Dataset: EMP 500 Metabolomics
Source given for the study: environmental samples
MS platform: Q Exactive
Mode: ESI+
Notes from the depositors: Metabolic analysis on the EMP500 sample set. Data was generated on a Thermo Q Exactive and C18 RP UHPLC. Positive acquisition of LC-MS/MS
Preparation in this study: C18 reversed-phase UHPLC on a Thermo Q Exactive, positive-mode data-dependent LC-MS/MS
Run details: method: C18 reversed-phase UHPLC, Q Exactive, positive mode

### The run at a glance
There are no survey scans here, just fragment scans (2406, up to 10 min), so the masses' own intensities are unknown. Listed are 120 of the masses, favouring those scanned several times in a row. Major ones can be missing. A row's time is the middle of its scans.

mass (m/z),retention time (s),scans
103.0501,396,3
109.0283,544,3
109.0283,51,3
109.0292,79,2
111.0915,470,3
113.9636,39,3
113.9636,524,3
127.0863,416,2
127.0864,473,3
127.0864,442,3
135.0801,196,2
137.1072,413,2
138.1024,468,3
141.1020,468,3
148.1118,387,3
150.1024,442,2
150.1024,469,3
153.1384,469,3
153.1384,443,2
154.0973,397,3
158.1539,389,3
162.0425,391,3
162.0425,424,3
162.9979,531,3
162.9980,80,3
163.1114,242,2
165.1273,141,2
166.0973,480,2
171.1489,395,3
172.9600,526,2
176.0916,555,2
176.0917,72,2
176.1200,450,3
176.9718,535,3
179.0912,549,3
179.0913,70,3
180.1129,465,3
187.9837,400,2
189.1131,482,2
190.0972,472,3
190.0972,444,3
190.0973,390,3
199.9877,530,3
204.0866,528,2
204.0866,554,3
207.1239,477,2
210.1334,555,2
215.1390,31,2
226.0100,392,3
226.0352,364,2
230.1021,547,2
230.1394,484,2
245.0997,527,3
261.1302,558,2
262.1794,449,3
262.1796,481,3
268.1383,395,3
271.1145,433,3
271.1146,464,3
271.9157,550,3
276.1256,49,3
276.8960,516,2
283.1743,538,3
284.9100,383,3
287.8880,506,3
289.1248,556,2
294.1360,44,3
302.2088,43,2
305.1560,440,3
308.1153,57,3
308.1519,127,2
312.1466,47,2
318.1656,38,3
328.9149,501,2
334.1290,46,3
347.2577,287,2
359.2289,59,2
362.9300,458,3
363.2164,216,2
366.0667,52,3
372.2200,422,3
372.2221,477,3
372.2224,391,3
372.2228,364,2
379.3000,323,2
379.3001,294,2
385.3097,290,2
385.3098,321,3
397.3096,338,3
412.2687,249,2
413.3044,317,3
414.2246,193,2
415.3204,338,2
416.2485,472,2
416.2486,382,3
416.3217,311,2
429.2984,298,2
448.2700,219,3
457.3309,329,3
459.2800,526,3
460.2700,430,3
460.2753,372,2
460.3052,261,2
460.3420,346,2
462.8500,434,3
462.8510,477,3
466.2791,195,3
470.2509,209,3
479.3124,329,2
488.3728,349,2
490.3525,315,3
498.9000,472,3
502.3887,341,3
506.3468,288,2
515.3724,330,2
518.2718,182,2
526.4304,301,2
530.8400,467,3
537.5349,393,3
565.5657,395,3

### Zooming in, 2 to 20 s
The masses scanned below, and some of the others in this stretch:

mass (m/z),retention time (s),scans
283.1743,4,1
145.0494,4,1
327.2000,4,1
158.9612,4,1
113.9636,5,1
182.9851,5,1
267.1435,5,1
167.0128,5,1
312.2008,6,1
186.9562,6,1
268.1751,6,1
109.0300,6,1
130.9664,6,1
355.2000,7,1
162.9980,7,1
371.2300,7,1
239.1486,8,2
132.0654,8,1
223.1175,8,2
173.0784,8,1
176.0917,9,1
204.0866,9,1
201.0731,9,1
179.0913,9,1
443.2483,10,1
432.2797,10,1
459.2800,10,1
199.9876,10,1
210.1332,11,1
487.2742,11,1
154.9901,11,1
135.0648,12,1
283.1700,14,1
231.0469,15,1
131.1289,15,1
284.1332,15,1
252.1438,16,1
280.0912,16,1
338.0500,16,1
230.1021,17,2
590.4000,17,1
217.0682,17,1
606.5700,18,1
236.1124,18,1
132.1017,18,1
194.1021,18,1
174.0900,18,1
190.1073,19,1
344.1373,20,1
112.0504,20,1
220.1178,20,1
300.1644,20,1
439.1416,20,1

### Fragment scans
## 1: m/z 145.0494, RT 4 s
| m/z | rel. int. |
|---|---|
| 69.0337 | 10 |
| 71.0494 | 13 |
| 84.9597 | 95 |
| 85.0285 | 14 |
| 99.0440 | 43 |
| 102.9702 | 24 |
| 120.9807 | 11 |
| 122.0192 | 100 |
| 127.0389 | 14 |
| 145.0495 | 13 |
Best ion formula, uncertain: C6H9O4+. Much of the strong signal is not assigned to this ion.

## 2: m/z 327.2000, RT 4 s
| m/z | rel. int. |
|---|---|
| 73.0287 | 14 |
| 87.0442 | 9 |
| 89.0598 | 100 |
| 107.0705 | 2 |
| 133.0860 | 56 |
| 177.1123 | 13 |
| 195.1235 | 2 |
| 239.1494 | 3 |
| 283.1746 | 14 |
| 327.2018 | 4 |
[M+H]+ of C14H30O8, probably heptaethylene glycol, OCCOCCOCCOCCOCCOCCOCCO. Class: Organooxygen compounds.
Peak assignments:
73.0287 = C3H5O2+
87.0442 = C4H7O2+
89.0598 = C4H9O2+
133.0860 = C6H13O3+
177.1123 = C8H17O4+
283.1746 = C12H27O7+
327.2018 = C14H31O8+ precursor
Structure candidates for C14H30O8 [M+H]+, most likely first:
heptaethylene glycol, OCCOCCOCCOCCOCCOCCOCCO 0.74
not listed 0.26

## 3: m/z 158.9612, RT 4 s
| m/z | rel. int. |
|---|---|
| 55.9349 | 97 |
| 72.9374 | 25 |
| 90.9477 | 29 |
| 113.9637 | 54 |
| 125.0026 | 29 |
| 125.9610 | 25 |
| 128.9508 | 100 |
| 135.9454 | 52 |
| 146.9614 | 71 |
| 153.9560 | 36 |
Reads as inorganic or metal-containing ion.

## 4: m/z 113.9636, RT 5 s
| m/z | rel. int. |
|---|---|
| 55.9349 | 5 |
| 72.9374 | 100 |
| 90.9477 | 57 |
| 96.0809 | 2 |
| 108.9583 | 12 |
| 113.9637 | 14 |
Reads as iron adduct ion (FeC2H4NO+).

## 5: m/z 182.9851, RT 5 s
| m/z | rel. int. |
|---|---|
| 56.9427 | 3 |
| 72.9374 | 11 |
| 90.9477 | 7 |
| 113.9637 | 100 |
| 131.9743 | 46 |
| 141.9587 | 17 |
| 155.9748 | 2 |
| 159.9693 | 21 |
Reads as inorganic or metal-containing ion.

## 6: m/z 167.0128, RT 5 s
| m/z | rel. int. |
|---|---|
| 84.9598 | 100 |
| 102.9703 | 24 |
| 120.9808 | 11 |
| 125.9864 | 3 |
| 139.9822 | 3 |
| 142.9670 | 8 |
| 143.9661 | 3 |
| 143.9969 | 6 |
Reads as inorganic or metal-containing ion.

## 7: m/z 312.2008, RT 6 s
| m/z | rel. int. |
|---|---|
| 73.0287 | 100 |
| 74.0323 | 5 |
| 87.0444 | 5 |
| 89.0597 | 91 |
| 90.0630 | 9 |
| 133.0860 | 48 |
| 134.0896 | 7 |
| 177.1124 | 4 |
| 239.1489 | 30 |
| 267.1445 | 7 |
Best ion formula, uncertain: C13H30NO7+. This spectrum alone may not be enough to confirm it.
Peak assignments:
73.0287 = C3H5O2+
87.0444 = C4H7O2+
89.0597 = C4H9O2+
133.0860 = C6H13O3+
177.1124 = C8H17O4+
239.1489 = C10H23O6+
267.1445 = C11H23O7+
Structure candidates for C13H26O7 [M+NH4]+, most likely first:
CCOC(=O)CCOCCOCCOCCOCCO 0.07
CC(=O)COCCOCCOCCOCCOCCO 0.07
CCC(=O)OCCOCCOCCOCCOCCO (in silico) 0.05
OCCOCCOCCOCCOCCOCC1CO1 0.04
not listed 0.77

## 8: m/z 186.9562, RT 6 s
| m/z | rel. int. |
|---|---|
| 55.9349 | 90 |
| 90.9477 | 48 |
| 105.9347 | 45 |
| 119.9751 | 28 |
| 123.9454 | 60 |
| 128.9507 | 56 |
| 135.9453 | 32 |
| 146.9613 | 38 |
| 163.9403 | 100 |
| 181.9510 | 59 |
Reads as inorganic or metal-containing ion.

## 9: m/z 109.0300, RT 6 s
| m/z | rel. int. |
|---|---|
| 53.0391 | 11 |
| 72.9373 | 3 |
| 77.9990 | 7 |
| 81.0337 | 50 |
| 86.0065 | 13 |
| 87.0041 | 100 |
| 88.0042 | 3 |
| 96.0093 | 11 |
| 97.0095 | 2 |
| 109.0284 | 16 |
C6H5O2+; most likely C6H4O2 as [M+H]+. No structure assigned. Much of the strong signal is not assigned to this ion.

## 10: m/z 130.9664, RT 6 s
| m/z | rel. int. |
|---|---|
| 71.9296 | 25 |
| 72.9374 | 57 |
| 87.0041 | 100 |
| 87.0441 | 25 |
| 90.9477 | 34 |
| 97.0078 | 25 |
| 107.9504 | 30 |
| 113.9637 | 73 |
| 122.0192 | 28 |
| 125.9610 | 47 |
Reads as iron adduct ion (FeC2H5NO2+).

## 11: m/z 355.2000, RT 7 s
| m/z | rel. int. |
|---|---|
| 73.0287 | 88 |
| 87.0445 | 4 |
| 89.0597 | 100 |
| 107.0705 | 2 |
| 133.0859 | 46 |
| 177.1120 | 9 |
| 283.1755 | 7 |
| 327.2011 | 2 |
Low-mass fragments fit 133.0859 C6H13O3+, 89.0597 C4H9O2+, 73.0287 C3H5O2+.

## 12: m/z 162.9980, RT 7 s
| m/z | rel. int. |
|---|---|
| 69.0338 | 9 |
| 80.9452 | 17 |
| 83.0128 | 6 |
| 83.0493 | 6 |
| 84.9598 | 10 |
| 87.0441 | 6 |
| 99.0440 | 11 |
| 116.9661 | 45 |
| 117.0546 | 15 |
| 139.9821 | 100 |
Reads as inorganic or metal-containing ion. This scan alone may not settle the call.

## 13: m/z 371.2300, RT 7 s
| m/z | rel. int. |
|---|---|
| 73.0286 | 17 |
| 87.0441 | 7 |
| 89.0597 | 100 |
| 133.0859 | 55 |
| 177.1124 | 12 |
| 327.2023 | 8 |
Low-mass fragments fit 133.0859 C6H13O3+, 89.0597 C4H9O2+, 87.0441 C4H7O2+, 73.0286 C3H5O2+.

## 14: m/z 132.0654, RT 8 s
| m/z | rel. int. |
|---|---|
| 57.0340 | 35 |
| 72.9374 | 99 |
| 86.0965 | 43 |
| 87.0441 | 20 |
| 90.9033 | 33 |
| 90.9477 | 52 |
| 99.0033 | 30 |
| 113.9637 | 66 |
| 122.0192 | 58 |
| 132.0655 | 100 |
Best ion formula, uncertain: C5H10NO3+. Much of the strong signal is not assigned to this ion.

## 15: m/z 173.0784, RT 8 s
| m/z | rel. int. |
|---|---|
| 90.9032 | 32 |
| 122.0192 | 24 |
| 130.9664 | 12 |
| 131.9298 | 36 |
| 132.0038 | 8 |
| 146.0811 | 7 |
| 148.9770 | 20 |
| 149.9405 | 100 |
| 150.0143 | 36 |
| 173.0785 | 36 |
Best ion formula, uncertain: C6H14NaO4+. Much of the strong signal is not assigned to this ion.

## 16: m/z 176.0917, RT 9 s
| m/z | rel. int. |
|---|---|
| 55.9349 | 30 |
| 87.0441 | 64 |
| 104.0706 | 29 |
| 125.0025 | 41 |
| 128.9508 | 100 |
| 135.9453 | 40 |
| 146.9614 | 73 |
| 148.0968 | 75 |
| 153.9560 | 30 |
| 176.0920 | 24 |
Best ion formula, uncertain: C7H14NO4+. Much of the strong signal is not assigned to this ion.

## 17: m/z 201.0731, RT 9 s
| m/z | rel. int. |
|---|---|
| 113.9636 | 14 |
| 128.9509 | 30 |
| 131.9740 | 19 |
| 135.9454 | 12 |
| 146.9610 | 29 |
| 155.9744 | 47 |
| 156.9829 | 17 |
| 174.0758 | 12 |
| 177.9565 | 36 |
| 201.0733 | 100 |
Reads as inorganic or metal-containing ion.

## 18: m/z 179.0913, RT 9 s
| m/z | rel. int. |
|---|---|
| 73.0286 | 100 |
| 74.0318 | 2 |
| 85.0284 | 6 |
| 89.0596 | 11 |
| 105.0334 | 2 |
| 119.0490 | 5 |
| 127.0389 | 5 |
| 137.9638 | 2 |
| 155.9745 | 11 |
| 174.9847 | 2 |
C7H15O5+; most likely C7H14O5 as [M+H]+. No structure assigned. This scan alone may not settle the call.
Peak assignments:
73.0286 = C3H5O2+
85.0284 = C4H5O2+
89.0596 = C4H9O2+
127.0389 = C6H7O3+
Structure candidates for C7H14O5 [M+H]+, most likely first:
2-ethoxyoxane-3,4,5-triol, CCOC1OCC(O)C(O)C1O 0.16
5,6-dimethoxyoxane-3,4-diol, COC1OCC(O)C(O)C1OC 0.04
not listed 0.80

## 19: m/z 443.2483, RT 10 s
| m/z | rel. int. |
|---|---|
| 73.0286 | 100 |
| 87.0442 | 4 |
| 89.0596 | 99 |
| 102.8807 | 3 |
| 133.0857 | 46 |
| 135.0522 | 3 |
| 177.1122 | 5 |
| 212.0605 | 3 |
C19H39O11+; most likely C19H38O11 as [M+H]+. No structure assigned.
Peak assignments:
73.0286 = C3H5O2+
87.0442 = C4H7O2+
89.0596 = C4H9O2+
133.0857 = C6H13O3+
177.1122 = C8H17O4+
Structure candidates for C19H38O11 [M+H]+, most likely first:
O=COCCOCCOCCOCCOCCOCCOCCOCCOCCO (in silico) 0.17
O=C(O)CCOCCOCCOCCOCCOCCOCCOCCOCCO 0.05
not listed 0.78

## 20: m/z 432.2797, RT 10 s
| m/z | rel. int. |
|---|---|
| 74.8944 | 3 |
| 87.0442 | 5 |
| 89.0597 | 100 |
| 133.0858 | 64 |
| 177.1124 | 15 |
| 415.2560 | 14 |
[M+NH4]+ of C18H38O10, probably Nonaethylene glycol, OCCOCCOCCOCCOCCOCCOCCOCCOCCO.
Peak assignments:
87.0442 = C4H7O2+
89.0597 = C4H9O2+
133.0858 = C6H13O3+
177.1124 = C8H17O4+
Structure candidates for C18H38O10 [M+NH4]+, most likely first:
Nonaethylene glycol, OCCOCCOCCOCCOCCOCCOCCOCCOCCO 0.88
not listed 0.12

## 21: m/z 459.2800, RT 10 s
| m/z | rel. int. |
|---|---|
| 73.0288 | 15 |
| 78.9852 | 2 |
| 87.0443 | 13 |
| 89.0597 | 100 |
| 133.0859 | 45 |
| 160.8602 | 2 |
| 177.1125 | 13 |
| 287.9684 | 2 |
Tentatively decaethylene glycol, OCCOCCOCCOCCOCCOCCOCCOCCOCCOCCO (C20H42O11, [M+H]+). Class: Organooxygen compounds.
Peak assignments:
73.0288 = C3H5O2+
87.0443 = C4H7O2+
89.0597 = C4H9O2+
133.0859 = C6H13O3+
177.1125 = C8H17O4+
Structure candidates for C20H42O11 [M+H]+, most likely first:
decaethylene glycol, OCCOCCOCCOCCOCCOCCOCCOCCOCCOCCO 0.67
not listed 0.33

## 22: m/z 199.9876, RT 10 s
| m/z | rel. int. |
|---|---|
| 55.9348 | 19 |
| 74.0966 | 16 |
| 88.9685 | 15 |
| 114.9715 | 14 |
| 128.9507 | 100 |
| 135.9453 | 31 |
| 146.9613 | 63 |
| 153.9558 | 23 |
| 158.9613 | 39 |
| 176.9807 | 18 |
Reads as inorganic or metal-containing ion.

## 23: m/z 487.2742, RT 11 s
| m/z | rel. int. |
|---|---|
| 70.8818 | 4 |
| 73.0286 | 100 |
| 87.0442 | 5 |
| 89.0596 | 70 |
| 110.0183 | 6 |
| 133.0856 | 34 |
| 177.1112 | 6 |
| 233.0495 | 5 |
Best ion formula, uncertain: C21H43O12+.
Peak assignments:
73.0286 = C3H5O2+
87.0442 = C4H7O2+
89.0596 = C4H9O2+
133.0856 = C6H13O3+
177.1112 = C8H17O4+
Structure candidates for C21H42O12 [M+H]+, most likely first:
O=COCCOCCOCCOCCOCCOCCOCCOCCOCCOCCO (in silico) 0.14
not listed 0.86

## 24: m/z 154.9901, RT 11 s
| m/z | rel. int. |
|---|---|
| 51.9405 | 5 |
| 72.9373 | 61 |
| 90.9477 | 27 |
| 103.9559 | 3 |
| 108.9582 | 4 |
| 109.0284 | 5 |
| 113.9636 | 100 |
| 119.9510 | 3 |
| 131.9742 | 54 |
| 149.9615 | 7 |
Reads as inorganic or metal-containing ion.

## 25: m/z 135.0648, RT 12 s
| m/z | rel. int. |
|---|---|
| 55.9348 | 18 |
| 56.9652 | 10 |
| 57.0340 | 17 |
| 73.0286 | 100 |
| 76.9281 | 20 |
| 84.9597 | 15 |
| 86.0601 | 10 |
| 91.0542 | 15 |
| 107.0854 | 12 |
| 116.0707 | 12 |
C5H11O4+; most likely C5H10O4 as [M+H]+. No structure assigned.
Peak assignments:
57.0340 = C3H5O+
73.0286 = C3H5O2+

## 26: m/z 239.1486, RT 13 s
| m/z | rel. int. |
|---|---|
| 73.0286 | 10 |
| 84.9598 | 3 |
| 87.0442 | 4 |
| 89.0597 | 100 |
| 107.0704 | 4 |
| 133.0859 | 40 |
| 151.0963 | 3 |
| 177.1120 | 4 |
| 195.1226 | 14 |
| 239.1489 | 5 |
[M+H]+ of C10H22O6, probably pentaethylene glycol, OCCOCCOCCOCCOCCO. Class: Organooxygen compounds.
Peak assignments:
73.0286 = C3H5O2+
89.0597 = C4H9O2+
133.0859 = C6H13O3+
177.1120 = C8H17O4+
195.1226 = C8H19O5+
239.1489 = C10H23O6+ precursor
Structure candidates for C10H22O6 [M+H]+, most likely first:
pentaethylene glycol, OCCOCCOCCOCCOCCO 0.88
not listed 0.12

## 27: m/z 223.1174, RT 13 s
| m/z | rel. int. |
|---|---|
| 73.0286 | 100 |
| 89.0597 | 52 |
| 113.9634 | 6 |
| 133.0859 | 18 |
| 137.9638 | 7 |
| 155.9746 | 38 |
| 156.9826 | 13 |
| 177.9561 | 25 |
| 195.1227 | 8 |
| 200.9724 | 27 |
Tentatively 2-[2-[2-(2-hydroxyethoxy)ethoxy]ethoxy]ethyl formate, O=COCCOCCOCCOCCO (C9H18O6, [M+H]+).
Peak assignments:
73.0286 = C3H5O2+
89.0597 = C4H9O2+
133.0859 = C6H13O3+
195.1227 = C8H19O5+
Structure candidates for C9H18O6 [M+H]+, most likely first:
2-[2-[2-(2-hydroxyethoxy)ethoxy]ethoxy]ethyl formate, O=COCCOCCOCCOCCO 0.50
not listed 0.50

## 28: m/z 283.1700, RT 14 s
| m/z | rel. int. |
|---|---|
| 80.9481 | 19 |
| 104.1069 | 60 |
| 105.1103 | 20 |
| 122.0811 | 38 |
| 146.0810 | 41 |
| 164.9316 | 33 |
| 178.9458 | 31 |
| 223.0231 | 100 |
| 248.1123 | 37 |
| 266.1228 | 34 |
Low-mass fragments fit 122.0811 C4H12NO3+, 104.1069 C5H14NO+.

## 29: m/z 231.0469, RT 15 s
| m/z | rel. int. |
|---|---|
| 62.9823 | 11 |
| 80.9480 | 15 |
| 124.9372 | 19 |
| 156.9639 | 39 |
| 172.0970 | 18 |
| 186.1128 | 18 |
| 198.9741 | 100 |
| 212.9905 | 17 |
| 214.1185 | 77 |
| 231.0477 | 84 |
Reads as inorganic or metal-containing ion.

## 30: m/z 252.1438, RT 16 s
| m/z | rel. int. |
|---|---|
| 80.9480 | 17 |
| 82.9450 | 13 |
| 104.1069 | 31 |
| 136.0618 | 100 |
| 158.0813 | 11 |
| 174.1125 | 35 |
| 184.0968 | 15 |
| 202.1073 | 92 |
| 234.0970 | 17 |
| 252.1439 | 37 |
C10H22NO6+; most likely C10H21NO6 as [M+H]+. No structure assigned. This scan alone may not settle the call.
Peak assignments:
104.1069 = C5H14NO+
158.0813 = C7H12NO3+
174.1125 = C8H16NO3+
184.0968 = C9H14NO3+
202.1073 = C9H16NO4+
252.1439 = C10H22NO6+ precursor

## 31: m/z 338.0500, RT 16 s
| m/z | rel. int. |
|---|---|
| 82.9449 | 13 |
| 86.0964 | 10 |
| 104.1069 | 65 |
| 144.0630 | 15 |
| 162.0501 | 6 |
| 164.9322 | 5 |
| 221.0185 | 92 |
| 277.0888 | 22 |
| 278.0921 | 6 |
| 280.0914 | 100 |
Low-mass fragments fit 104.1069 C5H14NO+, 86.0964 C5H12N+.

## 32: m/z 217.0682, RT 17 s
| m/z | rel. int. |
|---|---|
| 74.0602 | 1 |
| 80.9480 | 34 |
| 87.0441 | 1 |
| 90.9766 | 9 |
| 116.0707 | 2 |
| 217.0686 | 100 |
The ion is C7H14NaO6+. This ion alone may not settle the call.

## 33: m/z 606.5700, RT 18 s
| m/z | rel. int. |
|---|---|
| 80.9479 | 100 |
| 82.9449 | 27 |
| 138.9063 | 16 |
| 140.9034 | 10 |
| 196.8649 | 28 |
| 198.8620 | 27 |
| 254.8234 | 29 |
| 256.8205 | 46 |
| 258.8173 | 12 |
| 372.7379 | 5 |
Reads as inorganic or metal-containing ion.

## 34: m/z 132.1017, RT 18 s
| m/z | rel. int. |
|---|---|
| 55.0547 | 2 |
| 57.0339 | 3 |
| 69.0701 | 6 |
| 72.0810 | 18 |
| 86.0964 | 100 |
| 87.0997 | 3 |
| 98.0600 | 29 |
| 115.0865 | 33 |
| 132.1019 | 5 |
[M+H]+ of C6H13NO2; a weak lead is Leucine, CC(C)CC(N)C(=O)O or something close to it. Class: Carboxylic acids and derivatives.
Peak assignments:
69.0701 = C5H9+
72.0810 = C4H10N+
86.0964 = C5H12N+
98.0600 = C5H8NO+
132.1019 = C6H14NO2+ precursor

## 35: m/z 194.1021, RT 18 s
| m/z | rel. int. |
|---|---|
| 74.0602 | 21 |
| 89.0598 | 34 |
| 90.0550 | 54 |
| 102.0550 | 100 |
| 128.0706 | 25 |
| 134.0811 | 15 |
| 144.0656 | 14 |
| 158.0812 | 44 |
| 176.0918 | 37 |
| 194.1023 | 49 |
[M+H]+ of C7H15NO5; a weak lead is CC(NCC(O)C(O)CO)C(=O)O or something close to it. Class: Carboxylic acids and derivatives.
Peak assignments:
74.0602 = C3H8NO+
89.0598 = C4H9O2+
90.0550 = C3H8NO2+
102.0550 = C4H8NO2+
128.0706 = C6H10NO2+
134.0811 = C5H12NO3+
144.0656 = C6H10NO3+
158.0812 = C7H12NO3+
176.0918 = C7H14NO4+
194.1023 = C7H16NO5+ precursor
Structure candidates for C7H15NO5 [M+H]+, most likely first:
CC(NCC(O)C(O)CO)C(=O)O 0.48
not listed 0.52

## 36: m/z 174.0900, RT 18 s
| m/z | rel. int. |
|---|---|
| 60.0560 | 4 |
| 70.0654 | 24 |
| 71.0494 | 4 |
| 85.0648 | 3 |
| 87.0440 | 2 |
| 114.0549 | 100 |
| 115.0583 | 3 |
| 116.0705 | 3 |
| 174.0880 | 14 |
C6H12N3O3+; most likely C6H11N3O3 as [M+H]+. No structure assigned.
Peak assignments:
70.0654 = C4H8N+
71.0494 = C4H7O+
114.0549 = C5H8NO2+
174.0880 = C6H12N3O3+ precursor
Structure candidates for C6H11N3O3 [M+H]+, most likely first:
2-oxoarginine, N=C(N)NCCCC(=O)C(=O)O 0.26
5-(hydrazinylmethylideneamino)-2-oxopentanoic acid, NN=CNCCCC(=O)C(=O)O 0.06
not listed 0.68

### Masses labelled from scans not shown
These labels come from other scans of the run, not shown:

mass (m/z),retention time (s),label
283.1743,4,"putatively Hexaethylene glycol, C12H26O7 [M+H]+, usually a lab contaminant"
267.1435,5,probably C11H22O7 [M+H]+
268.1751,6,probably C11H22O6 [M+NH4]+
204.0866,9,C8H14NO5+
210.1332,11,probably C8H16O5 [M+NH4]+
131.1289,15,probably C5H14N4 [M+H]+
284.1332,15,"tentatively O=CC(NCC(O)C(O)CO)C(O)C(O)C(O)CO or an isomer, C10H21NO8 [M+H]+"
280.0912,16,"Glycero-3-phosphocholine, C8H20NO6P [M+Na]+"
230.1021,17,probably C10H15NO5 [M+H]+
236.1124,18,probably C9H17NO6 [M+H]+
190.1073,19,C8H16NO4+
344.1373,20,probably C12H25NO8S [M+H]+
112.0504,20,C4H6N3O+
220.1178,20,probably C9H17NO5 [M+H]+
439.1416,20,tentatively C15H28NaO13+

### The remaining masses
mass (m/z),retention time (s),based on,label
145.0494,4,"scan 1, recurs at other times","tentatively C6H9O4+ (the spectrum may be mixed) (perhaps background, or a peak's tail)"
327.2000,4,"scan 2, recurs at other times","likely heptaethylene glycol, C14H30O8 [M+H]+, usually a lab contaminant (perhaps background, or a peak's tail)"
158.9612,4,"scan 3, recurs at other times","probably an inorganic or metal-containing ion (perhaps background, or a peak's tail)"
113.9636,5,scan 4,probably an iron adduct ion
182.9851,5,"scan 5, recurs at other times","probably an inorganic or metal-containing ion (perhaps background, or a peak's tail)"
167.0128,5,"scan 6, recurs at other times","probably an inorganic or metal-containing ion (perhaps background, or a peak's tail)"
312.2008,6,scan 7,tentatively C13H30NO7+
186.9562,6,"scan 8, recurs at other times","probably an inorganic or metal-containing ion (perhaps background, or a peak's tail)"
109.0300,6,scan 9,probably C6H4O2 [M+H]+ (the spectrum may be mixed)
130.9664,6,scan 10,probably an iron adduct ion
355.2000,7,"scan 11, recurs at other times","unassigned (perhaps background, or a peak's tail)"
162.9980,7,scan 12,probably an inorganic or metal-containing ion
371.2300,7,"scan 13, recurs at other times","unassigned (perhaps background, or a peak's tail)"
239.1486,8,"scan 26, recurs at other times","likely pentaethylene glycol, C10H22O6 [M+H]+, usually a lab contaminant (perhaps background, or a peak's tail)"
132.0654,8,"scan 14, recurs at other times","tentatively C5H10NO3+ (the spectrum may be mixed) (perhaps background, or a peak's tail)"
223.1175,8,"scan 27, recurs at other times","tentatively 2-[2-[2-(2-hydroxyethoxy)ethoxy]ethoxy]ethyl formate, C9H18O6 [M+H]+, usually a lab contaminant (perhaps background, or a peak's tail)"
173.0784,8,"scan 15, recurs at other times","tentatively C6H14NaO4+ (the spectrum may be mixed) (perhaps background, or a peak's tail)"
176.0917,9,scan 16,tentatively C7H14NO4+ (the spectrum may be mixed)
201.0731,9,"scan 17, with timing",probably [M+Na]+ of the molecule that gives 179.0913 (C7H14O5)
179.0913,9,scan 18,probably C7H14O5 [M+H]+
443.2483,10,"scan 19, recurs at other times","probably C19H38O11 [M+H]+ (perhaps background, or a peak's tail)"
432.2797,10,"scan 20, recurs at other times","likely Nonaethylene glycol, C18H38O10 [M+NH4]+, usually a lab contaminant (perhaps background, or a peak's tail)"
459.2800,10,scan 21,"tentatively decaethylene glycol, C20H42O11 [M+H]+, usually a lab contaminant"
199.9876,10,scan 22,probably an inorganic or metal-containing ion
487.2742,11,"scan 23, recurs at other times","tentatively C21H43O12+ (perhaps background, or a peak's tail)"
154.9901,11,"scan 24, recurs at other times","probably an inorganic or metal-containing ion (perhaps background, or a peak's tail)"
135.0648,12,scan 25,probably C5H10O4 [M+H]+
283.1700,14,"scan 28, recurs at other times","unassigned (perhaps background, or a peak's tail)"
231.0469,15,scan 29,probably an inorganic or metal-containing ion
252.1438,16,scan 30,probably C10H21NO6 [M+H]+
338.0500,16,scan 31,unassigned
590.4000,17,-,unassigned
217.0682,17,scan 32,probably C7H14NaO6+
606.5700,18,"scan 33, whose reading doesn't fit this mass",unassigned
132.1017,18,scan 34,"tentatively Leucine or an isomer, C6H13NO2 [M+H]+"
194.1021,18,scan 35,"tentatively CC(NCC(O)C(O)CO)C(=O)O or an isomer, C7H15NO5 [M+H]+"
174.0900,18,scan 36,probably C6H11N3O3 [M+H]+
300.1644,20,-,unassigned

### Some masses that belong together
- At 9 s, 2 masses probably come from one molecule, C7H14O5: 179.0913 [M+H]+ and 201.0731 [M+Na]+.